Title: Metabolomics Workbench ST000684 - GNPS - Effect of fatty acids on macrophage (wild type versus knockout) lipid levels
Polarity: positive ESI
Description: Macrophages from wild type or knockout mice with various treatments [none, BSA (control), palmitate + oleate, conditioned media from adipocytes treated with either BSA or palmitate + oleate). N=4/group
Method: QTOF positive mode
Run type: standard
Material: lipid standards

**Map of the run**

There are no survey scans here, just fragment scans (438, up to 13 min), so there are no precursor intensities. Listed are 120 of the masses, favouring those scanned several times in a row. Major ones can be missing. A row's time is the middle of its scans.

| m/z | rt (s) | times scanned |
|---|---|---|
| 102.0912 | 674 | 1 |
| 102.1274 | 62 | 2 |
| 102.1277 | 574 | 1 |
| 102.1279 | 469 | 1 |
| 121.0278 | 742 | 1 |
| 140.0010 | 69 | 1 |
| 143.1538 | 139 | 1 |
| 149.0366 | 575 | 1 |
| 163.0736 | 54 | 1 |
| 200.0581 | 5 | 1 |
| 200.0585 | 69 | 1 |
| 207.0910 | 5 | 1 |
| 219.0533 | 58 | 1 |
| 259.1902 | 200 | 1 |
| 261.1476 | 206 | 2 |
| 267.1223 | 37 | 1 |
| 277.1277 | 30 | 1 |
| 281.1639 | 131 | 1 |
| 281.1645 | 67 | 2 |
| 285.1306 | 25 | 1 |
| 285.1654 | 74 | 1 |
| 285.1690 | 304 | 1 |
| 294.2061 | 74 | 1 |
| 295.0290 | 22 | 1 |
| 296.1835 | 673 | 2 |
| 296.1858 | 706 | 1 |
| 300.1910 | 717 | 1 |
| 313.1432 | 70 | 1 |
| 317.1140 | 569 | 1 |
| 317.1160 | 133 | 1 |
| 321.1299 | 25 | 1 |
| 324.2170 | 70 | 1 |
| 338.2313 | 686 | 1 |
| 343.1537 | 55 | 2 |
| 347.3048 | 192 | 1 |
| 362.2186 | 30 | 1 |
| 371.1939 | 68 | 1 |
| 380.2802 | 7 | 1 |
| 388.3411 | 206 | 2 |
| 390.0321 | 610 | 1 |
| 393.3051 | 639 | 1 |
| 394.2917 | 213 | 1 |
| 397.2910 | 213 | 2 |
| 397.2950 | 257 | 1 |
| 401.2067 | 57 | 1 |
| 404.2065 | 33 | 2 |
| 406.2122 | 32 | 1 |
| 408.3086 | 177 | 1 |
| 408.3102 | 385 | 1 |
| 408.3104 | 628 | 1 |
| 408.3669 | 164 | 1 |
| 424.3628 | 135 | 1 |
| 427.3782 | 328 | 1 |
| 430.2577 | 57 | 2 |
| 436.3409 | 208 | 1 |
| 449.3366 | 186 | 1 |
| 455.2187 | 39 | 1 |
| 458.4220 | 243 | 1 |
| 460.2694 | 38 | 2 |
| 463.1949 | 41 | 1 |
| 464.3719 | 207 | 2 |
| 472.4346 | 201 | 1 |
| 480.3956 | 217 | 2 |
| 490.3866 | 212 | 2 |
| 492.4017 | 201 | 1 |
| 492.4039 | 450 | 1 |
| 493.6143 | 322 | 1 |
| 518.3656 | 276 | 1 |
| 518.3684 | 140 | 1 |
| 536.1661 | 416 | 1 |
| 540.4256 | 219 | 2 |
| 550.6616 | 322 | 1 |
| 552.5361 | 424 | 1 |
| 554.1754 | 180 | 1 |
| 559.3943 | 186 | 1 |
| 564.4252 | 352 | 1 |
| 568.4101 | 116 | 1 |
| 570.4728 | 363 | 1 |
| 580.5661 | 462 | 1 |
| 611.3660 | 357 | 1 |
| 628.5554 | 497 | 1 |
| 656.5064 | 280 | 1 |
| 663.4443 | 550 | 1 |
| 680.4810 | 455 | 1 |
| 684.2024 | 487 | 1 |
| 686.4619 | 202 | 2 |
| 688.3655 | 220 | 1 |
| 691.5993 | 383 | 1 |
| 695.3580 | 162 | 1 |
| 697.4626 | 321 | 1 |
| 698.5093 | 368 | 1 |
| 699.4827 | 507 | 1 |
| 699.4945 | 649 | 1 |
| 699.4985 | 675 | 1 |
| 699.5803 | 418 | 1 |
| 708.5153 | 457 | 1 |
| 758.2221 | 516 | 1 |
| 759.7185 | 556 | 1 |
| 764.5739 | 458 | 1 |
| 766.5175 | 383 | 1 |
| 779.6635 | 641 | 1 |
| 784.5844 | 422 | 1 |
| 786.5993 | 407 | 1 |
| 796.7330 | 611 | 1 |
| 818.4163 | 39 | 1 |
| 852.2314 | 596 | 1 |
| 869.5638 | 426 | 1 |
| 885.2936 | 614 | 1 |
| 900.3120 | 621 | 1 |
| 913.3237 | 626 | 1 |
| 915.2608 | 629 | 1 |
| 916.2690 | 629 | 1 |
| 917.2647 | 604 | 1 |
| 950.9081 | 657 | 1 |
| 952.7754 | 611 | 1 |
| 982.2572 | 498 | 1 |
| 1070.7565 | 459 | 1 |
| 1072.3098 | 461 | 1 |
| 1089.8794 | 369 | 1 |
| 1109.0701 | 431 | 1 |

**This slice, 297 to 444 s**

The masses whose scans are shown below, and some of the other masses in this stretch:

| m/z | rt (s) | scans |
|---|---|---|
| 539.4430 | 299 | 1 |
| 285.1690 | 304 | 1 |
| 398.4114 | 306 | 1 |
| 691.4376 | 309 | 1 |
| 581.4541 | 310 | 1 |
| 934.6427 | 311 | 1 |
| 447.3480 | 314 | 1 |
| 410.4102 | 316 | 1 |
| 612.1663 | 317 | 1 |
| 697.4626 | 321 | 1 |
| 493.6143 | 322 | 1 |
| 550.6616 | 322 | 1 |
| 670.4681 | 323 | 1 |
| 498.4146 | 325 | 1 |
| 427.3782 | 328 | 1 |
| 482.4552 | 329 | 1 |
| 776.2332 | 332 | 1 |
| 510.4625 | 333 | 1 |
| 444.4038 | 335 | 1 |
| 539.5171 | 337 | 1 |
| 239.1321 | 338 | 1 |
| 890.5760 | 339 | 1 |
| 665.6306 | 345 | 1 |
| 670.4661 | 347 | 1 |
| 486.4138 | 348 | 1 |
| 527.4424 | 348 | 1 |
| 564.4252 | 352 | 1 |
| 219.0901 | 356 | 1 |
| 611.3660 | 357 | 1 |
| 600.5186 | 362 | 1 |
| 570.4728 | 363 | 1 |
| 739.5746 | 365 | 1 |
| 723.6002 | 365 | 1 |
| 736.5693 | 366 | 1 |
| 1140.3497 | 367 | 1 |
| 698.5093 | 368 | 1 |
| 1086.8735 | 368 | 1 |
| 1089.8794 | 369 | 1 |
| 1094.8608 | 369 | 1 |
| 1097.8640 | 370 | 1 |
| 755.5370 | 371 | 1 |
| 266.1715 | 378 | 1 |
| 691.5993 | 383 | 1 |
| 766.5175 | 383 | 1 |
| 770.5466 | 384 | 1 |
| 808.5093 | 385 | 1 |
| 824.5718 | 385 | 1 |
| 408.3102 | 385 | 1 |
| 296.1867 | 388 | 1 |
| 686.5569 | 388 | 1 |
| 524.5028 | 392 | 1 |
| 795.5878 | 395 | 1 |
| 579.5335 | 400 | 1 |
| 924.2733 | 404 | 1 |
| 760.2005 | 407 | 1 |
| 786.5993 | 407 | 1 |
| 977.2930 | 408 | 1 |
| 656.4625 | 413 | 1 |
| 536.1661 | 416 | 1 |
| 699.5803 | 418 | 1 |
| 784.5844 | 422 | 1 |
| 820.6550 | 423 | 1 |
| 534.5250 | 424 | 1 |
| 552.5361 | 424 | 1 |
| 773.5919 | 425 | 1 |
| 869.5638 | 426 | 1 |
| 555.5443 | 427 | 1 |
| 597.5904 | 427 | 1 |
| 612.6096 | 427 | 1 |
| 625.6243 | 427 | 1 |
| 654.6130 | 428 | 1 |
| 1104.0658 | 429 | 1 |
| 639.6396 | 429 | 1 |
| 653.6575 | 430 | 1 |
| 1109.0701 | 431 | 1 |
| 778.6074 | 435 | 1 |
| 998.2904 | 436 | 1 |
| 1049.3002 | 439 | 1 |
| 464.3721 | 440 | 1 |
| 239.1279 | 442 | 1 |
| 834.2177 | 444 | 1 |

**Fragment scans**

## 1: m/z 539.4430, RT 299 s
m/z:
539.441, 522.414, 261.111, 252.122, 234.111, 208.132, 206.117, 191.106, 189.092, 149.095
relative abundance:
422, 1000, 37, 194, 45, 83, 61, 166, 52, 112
Assigned product ions: 522.414 C31H56NO5+, 252.122 C13H18NO4+, 191.106 C12H15O2+. Tentative composition C31H59N2O5+. Estimated probability 0.56.

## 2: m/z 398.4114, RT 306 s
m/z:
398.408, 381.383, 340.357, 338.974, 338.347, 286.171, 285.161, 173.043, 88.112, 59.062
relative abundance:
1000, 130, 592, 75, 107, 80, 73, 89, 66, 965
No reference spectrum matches. No confident formula. Mass differences fit NH3 to 381.383. By mass alone: 88.112 C5H14N+.

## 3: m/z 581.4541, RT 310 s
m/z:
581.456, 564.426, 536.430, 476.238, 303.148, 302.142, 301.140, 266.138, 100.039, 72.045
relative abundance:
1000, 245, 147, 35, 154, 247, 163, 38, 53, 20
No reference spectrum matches. Ranked ion formulas (unconfirmed): C33H61N2O6+, score 0.68. If C33H61N2O6+: assigned product ions: 564.426 C33H58NO6+, 301.140 C13H21N2O6+. Mass differences fit NH3 to 564.426, CH3NO to 536.430.

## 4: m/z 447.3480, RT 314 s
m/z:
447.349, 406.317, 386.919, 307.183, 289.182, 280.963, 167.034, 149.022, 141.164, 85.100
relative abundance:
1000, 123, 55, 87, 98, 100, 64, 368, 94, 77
Fragment formulas: 167.034 C8H7O4+, 149.022 C8H5O3+, 141.164 C10H21+, 85.100 C6H13+. Likely formula C28H46O4 ([M+H]+, ion C28H47O4+). Estimated probability 0.90.
Possible structures for C28H46O4 [M+H]+ (probability): bis(2-propylheptyl) benzene-1,2-dicarboxylate, CCCCCC(CCC)COC(=O)c1ccccc1C(=O)OCC(CCC)CCCCC: 7% | bis(2-ethyl-5-methylheptyl) benzene-1,2-dicarboxylate, CCC(C)CCC(CC)COC(=O)c1ccccc1C(=O)OCC(CC)CCC(C)CC: 3% | none of these: 90%

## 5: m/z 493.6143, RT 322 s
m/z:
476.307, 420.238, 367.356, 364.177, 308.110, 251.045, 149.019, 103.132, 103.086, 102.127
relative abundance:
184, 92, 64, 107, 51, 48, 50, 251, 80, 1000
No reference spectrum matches. No confident formula. By mass alone: 103.086 C4H11N2O+, 102.127 C6H16N+.

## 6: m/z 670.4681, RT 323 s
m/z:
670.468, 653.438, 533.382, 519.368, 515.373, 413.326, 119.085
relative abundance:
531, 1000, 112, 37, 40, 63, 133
Peaks explained: 653.438 C40H61O7+, 119.085 C9H11+. Likely formula C40H60O7 ([M+NH4]+, ion C40H64NO7+). Estimated probability 0.79.

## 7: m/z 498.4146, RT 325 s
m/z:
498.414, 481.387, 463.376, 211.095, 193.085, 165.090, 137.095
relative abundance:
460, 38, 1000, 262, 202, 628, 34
Fragment formulas: 463.376 C29H51O4+, 211.095 C11H15O4+, 165.090 C10H13O2+. Ion formula C29H56NO5+; adduct and structure open. Estimated probability 0.99.

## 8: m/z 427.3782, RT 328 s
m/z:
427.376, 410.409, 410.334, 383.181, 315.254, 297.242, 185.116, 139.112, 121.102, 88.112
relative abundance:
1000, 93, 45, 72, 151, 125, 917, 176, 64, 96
Likely formula C26H50O4 ([M+H]+, ion C26H51O4+). A better scan would help confirm this. Estimated probability 0.92.
Possible structures for C26H50O4 [M+H]+ (probability): bis (2ethylhexyl) sebacate, CCCCC(CC)COC(=O)CCCCCCCCC(=O)OCC(CC)CCCC: 6% | Dioctyl sebacate, CCCCCCCCOC(=O)CCCCCCCCC(=O)OCCCCCCCC: 5% | none of these: 89%

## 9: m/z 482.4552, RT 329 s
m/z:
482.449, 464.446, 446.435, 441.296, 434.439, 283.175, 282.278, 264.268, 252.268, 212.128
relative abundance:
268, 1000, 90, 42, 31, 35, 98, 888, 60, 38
Fragment formulas: 464.446 C30H58NO2+, 446.435 C30H56NO+, 282.278 C18H36NO+, 264.268 C18H34N+. ceramide; Cer 18:1;O2/12:0; C30H59NO3; [M+H]+.

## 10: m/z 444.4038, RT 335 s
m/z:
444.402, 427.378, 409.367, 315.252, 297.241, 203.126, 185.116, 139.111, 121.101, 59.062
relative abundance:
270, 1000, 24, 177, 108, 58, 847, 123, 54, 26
Peaks explained: 427.378 C26H51O4+, 315.252 C18H35O4+, 203.126 C10H19O4+, 185.116 C10H17O3+, 139.111 C9H15O+, 121.101 C9H13+. Likely formula C26H50O4 ([M+NH4]+, ion C26H54NO4+). Estimated probability 1.00.

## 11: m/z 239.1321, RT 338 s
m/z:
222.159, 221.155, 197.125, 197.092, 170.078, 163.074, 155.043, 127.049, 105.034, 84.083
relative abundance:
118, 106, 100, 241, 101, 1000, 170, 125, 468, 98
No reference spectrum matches. No confident formula.

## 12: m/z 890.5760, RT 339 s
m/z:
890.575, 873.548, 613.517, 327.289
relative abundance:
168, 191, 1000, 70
Assigned ions: 873.548 C46H82O13P+, 613.517 C40H69O4+, 327.289 C20H39O3+. Likely formula C46H81O13P ([M+NH4]+, ion C46H85NO13P+). Estimated probability 0.99.

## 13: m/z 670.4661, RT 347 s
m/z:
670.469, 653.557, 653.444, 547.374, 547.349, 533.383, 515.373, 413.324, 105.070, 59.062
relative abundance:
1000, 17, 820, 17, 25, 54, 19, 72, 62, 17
Assigned ions: 653.444 C40H61O7+, 533.383 C32H53O6+, 413.324 C24H45O5+, 105.070 C8H9+. Likely formula C40H60O7 ([M+NH4]+, ion C40H64NO7+). Estimated probability 0.76.

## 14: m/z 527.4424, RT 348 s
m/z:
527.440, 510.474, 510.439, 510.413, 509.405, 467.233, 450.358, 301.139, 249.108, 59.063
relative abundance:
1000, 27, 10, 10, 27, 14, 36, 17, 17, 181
Ion formula C30H59N2O5+; adduct and structure open. Another ion of the same compound would help confirm this.

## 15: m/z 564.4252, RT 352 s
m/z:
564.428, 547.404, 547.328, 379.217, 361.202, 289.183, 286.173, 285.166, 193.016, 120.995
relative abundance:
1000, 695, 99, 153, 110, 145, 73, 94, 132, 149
Peaks explained: 547.404 C30H59O6S+, 379.217 C18H35O6S+. [M+NH4]+ of C30H58O6S; a weak lead is Propanoic acid, 3,3'-sulfonylbis-, didodecyl ester, CCCCCCCCCCCCOC(=O)CCS(=O)(=O)CCC(=O)OCCCCCCCCCCCC or something close to it. Estimated probability 0.58.

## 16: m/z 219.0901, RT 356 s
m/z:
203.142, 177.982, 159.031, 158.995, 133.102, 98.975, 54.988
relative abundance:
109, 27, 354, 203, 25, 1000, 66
Reads as metal adduct ion. Estimated probability 0.71.

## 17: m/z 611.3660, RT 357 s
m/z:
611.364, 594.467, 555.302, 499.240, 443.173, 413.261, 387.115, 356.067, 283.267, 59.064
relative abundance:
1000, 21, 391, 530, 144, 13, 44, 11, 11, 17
Peaks explained: 555.302 C36H44O3P+, 499.240 C32H36O3P+. Tentative composition C40H52O3P+. Estimated probability 0.66.
Possible structures for C40H51O3P [M+H]+ (probability): CC(C)(C)c1ccc(OP(Oc2ccc(-c3ccccc3)cc2)Oc2ccc(C(C)(C)C)cc2C(C)(C)C)c(C(C)(C)C)c1 (in silico): 10% | none of these: 90%

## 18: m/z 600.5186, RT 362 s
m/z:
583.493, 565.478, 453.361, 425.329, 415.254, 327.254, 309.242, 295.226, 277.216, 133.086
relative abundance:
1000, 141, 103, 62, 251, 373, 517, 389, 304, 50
Likely formula C35H66O6 ([M+NH4]+, ion C35H70NO6+). Estimated probability 0.70.

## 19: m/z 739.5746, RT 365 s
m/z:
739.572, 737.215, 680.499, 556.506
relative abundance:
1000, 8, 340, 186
Likely formula C40H81N2O6P ([M+Na]+, ion C40H81N2NaO6P+). Estimated probability 0.89. Class: Sphingolipids.

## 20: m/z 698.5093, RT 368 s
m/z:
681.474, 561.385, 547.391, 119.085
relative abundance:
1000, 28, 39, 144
Tentative composition C39H73NO7P+. A better scan would help confirm this.

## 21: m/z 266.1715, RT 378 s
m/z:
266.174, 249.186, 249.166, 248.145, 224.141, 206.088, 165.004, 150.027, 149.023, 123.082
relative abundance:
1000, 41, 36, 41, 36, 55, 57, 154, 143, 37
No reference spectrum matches. No confident formula.

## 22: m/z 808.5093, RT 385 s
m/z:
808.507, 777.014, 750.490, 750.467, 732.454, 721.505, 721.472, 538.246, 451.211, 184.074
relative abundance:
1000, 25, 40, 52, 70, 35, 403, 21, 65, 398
Tentative composition C42H76NNaO10P+. Another ion of the same compound would help confirm this. Estimated probability 0.53.

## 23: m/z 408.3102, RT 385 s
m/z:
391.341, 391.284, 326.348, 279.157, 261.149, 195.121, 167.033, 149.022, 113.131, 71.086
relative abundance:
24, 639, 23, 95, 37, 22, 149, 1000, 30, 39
Assigned product ions: 391.284 C24H39O4+, 167.033 C8H7O4+, 149.022 C8H5O3+. Likely formula C24H38O4 ([M+NH4]+, ion C24H42NO4+). Estimated probability 0.87. Class: Benzene and substituted derivatives.

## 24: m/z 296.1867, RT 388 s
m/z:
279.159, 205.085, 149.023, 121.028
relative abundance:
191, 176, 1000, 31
Fragments: 279.159 C16H23O4+, 149.023 C8H5O3+. [M+NH4]+ of C16H22O4; probably Dibutyl phthalate, CCCCOC(=O)c1ccccc1C(=O)OCCCC or a near isomer. Estimated probability 0.90.
Possible structures for C16H22O4 [M+NH4]+ (probability): Dibutyl phthalate, CCCCOC(=O)c1ccccc1C(=O)OCCCC: 45% | Diisobutyl phthalate, CC(C)COC(=O)c1ccccc1C(=O)OCC(C)C: 3% | none of these: 52%

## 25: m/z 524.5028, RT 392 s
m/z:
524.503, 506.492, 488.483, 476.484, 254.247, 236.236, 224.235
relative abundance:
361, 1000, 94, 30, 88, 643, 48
Fragments: 506.492 C33H64NO2+, 488.483 C33H62NO+, 254.247 C16H32NO+, 236.236 C16H30N+. Probably Cer 33:1;O2, C33H65NO3, as [M+H]+. Estimated probability 0.80.

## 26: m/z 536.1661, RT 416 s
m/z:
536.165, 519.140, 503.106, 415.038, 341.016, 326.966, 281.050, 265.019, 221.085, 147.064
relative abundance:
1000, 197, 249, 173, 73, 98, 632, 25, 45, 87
Reads as siloxane background ion. Estimated probability 0.95.

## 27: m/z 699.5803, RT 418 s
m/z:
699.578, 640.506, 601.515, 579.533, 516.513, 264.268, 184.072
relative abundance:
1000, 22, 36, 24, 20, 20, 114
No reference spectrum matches. Ranked ion formulas (unconfirmed): C40H80N2O5P+, score 0.19. Mass differences fit C3H9N to 640.506.

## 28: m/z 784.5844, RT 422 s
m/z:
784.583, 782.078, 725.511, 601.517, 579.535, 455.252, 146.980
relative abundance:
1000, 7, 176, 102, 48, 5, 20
Assigned ions: 725.511 C39H75NaO8P+, 146.980 C2H5NaO4P+. Tentative composition C42H84NNaO8P+. Estimated probability 0.63. Class: Glycerophospholipids.

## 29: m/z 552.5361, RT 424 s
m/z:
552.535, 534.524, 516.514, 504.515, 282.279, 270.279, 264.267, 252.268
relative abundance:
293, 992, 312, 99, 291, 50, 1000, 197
Assigned product ions: 534.524 C35H68NO2+, 264.267 C18H34N+. Fragments are those of a ceramide. Mass fits Cer 18:1;O2/17:0, C35H69NO3, as [M+H]+.

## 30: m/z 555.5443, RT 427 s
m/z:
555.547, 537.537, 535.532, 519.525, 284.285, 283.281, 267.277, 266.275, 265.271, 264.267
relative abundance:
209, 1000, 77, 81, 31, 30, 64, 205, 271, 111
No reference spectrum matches. Ranked ion formulas (unconfirmed): C34H71N2O3+, score 0.91. The first would be C34H70N2O3 as [M+H]+. If C34H71N2O3+: assigned ions: 537.537 C34H69N2O2+, 519.525 C34H67N2O+, 264.267 C18H34N+.

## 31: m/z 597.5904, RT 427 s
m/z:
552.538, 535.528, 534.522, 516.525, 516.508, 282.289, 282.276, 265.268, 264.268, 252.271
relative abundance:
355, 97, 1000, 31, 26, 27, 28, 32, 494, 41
Fragments: 552.538 C35H70NO3+, 534.522 C35H68NO2+, 264.268 C18H34N+. Probably Cer 37:1;O2, C37H73NO3, as [M+NH4]+. Estimated probability 0.81.

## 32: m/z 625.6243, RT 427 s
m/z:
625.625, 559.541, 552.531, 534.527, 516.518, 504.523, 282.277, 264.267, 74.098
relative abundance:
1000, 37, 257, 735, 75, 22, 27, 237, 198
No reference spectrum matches. Ranked ion formulas (unconfirmed): C39H81N2O3+, score 0.16.

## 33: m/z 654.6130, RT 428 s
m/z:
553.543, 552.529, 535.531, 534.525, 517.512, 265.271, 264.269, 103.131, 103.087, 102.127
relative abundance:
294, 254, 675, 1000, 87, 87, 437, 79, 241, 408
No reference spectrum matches. No confident formula. By mass alone: 103.087 C4H11N2O+, 102.127 C6H16N+.

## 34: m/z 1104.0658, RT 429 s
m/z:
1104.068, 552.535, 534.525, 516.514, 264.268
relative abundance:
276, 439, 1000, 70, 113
Elutes with scan 29, and the two masses fit one molecule, C35H69NO3, as [M+H]+ there and [2M+H]+ here. That would make the ion C70H139N2O6+.

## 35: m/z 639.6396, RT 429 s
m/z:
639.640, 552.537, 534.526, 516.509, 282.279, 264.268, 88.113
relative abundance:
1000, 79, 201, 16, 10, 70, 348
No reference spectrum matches. Ranked ion formulas (unconfirmed): C40H83N2O3+, score 0.42. By mass alone: 88.113 C5H14N+.

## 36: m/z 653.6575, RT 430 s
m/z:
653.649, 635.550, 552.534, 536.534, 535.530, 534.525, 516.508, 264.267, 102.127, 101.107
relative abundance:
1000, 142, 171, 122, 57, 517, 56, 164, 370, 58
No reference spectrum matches. Ranked ion formulas (unconfirmed): C41H85N2O3+, score 0.16. By mass alone: 102.127 C6H16N+, 101.107 C5H13N2+.

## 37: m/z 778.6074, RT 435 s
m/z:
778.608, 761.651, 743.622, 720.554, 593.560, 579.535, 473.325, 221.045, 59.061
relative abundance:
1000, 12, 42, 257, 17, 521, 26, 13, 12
Tentative composition C44H86NNaO6P+. Another ion of the same compound would help confirm this.

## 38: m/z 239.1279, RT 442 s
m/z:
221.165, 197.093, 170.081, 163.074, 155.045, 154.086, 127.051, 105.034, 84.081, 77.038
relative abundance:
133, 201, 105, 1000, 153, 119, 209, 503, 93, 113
Fragments: 105.034 C7H5O+, 77.038 C6H5+. Likely formula C13H18O4 ([M+H]+, ion C13H19O4+).

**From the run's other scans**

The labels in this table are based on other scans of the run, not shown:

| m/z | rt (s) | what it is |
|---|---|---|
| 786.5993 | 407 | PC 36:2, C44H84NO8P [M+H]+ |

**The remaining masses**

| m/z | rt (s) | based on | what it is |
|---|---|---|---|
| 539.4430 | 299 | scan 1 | tentatively C31H59N2O5+ |
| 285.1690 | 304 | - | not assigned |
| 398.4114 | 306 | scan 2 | not assigned |
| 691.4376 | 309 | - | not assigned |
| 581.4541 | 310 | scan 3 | not assigned |
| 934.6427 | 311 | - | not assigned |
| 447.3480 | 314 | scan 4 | probably C28H46O4 [M+H]+ |
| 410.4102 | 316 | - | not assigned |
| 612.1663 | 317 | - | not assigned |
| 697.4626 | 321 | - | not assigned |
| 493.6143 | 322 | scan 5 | not assigned |
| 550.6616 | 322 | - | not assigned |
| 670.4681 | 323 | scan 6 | probably C40H60O7 [M+NH4]+ |
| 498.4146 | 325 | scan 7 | C29H56NO5+ |
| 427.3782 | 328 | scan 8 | probably C26H50O4 [M+H]+ |
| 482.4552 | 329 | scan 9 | Cer 18:1;O2/12:0, C30H59NO3 [M+H]+ |
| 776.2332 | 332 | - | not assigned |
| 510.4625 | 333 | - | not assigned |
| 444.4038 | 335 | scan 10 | probably C26H50O4 [M+NH4]+ |
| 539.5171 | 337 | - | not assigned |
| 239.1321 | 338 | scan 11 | not assigned |
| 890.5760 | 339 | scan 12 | probably C46H81O13P [M+NH4]+ |
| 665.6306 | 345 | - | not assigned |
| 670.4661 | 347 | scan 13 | probably C40H60O7 [M+NH4]+ |
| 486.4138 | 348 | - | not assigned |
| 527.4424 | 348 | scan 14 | probably C30H59N2O5+ |
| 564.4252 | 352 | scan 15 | tentatively Propanoic acid, 3,3'-sulfonylbis-, didodecyl ester or an isomer, C30H58O6S [M+NH4]+, usually a lab contaminant |
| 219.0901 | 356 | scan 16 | probably a metal adduct ion |
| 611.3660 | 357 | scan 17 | tentatively C40H52O3P+ |
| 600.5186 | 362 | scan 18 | probably C35H66O6 [M+NH4]+ |
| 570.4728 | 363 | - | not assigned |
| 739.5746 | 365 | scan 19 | probably C40H81N2O6P [M+Na]+ |
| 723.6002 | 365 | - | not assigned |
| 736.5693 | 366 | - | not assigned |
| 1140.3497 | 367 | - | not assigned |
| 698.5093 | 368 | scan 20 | tentatively C39H73NO7P+ |
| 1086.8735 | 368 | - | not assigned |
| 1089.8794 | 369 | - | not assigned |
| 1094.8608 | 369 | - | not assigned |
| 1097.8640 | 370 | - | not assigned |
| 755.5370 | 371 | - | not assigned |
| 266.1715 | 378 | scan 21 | not assigned |
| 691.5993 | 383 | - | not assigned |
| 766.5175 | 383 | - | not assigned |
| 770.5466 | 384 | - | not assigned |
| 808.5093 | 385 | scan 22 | tentatively C42H76NNaO10P+ |
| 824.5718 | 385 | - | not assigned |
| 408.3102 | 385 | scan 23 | probably C24H38O4 [M+NH4]+ |
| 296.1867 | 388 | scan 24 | likely Dibutyl phthalate or an isomer, C16H22O4 [M+NH4]+, usually a lab contaminant |
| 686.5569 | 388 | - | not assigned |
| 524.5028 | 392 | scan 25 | likely Cer 33:1;O2, C33H65NO3 [M+H]+ |
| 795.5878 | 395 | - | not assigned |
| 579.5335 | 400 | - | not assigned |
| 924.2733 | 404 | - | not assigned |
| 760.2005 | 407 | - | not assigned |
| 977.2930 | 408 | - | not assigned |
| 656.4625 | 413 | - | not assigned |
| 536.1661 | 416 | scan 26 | probably a siloxane background ion |
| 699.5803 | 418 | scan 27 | not assigned |
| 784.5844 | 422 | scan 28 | tentatively C42H84NNaO8P+ |
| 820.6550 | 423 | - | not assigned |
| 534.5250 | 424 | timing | probably [M+H-H2O]+ of the molecule that gives 552.5361 (Cer 18:1;O2/17:0) |
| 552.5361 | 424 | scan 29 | Cer 18:1;O2/17:0, C35H69NO3 [M+H]+ |
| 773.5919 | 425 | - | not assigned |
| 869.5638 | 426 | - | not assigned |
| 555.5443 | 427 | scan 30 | not assigned |
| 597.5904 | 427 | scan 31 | likely Cer 37:1;O2, C37H73NO3 [M+NH4]+ |
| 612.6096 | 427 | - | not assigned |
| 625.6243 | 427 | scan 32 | not assigned |
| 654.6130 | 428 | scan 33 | not assigned |
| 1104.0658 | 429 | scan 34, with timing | probably [2M+H]+ of the molecule that gives 552.5361 (Cer 18:1;O2/17:0) |
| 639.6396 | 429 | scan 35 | not assigned |
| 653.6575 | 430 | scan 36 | not assigned |
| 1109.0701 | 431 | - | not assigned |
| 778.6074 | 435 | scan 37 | tentatively C44H86NNaO6P+ |
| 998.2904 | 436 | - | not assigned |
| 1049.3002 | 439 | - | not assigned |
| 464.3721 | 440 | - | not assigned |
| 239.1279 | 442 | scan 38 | probably C13H18O4 [M+H]+ |
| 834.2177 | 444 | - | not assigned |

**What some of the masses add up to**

- At 424 s, 3 masses probably come from one molecule, Cer 18:1;O2/17:0 (C35H69NO3): 552.5361 [M+H]+, 534.5250 [M+H-H2O]+ and 1104.0658 [2M+H]+.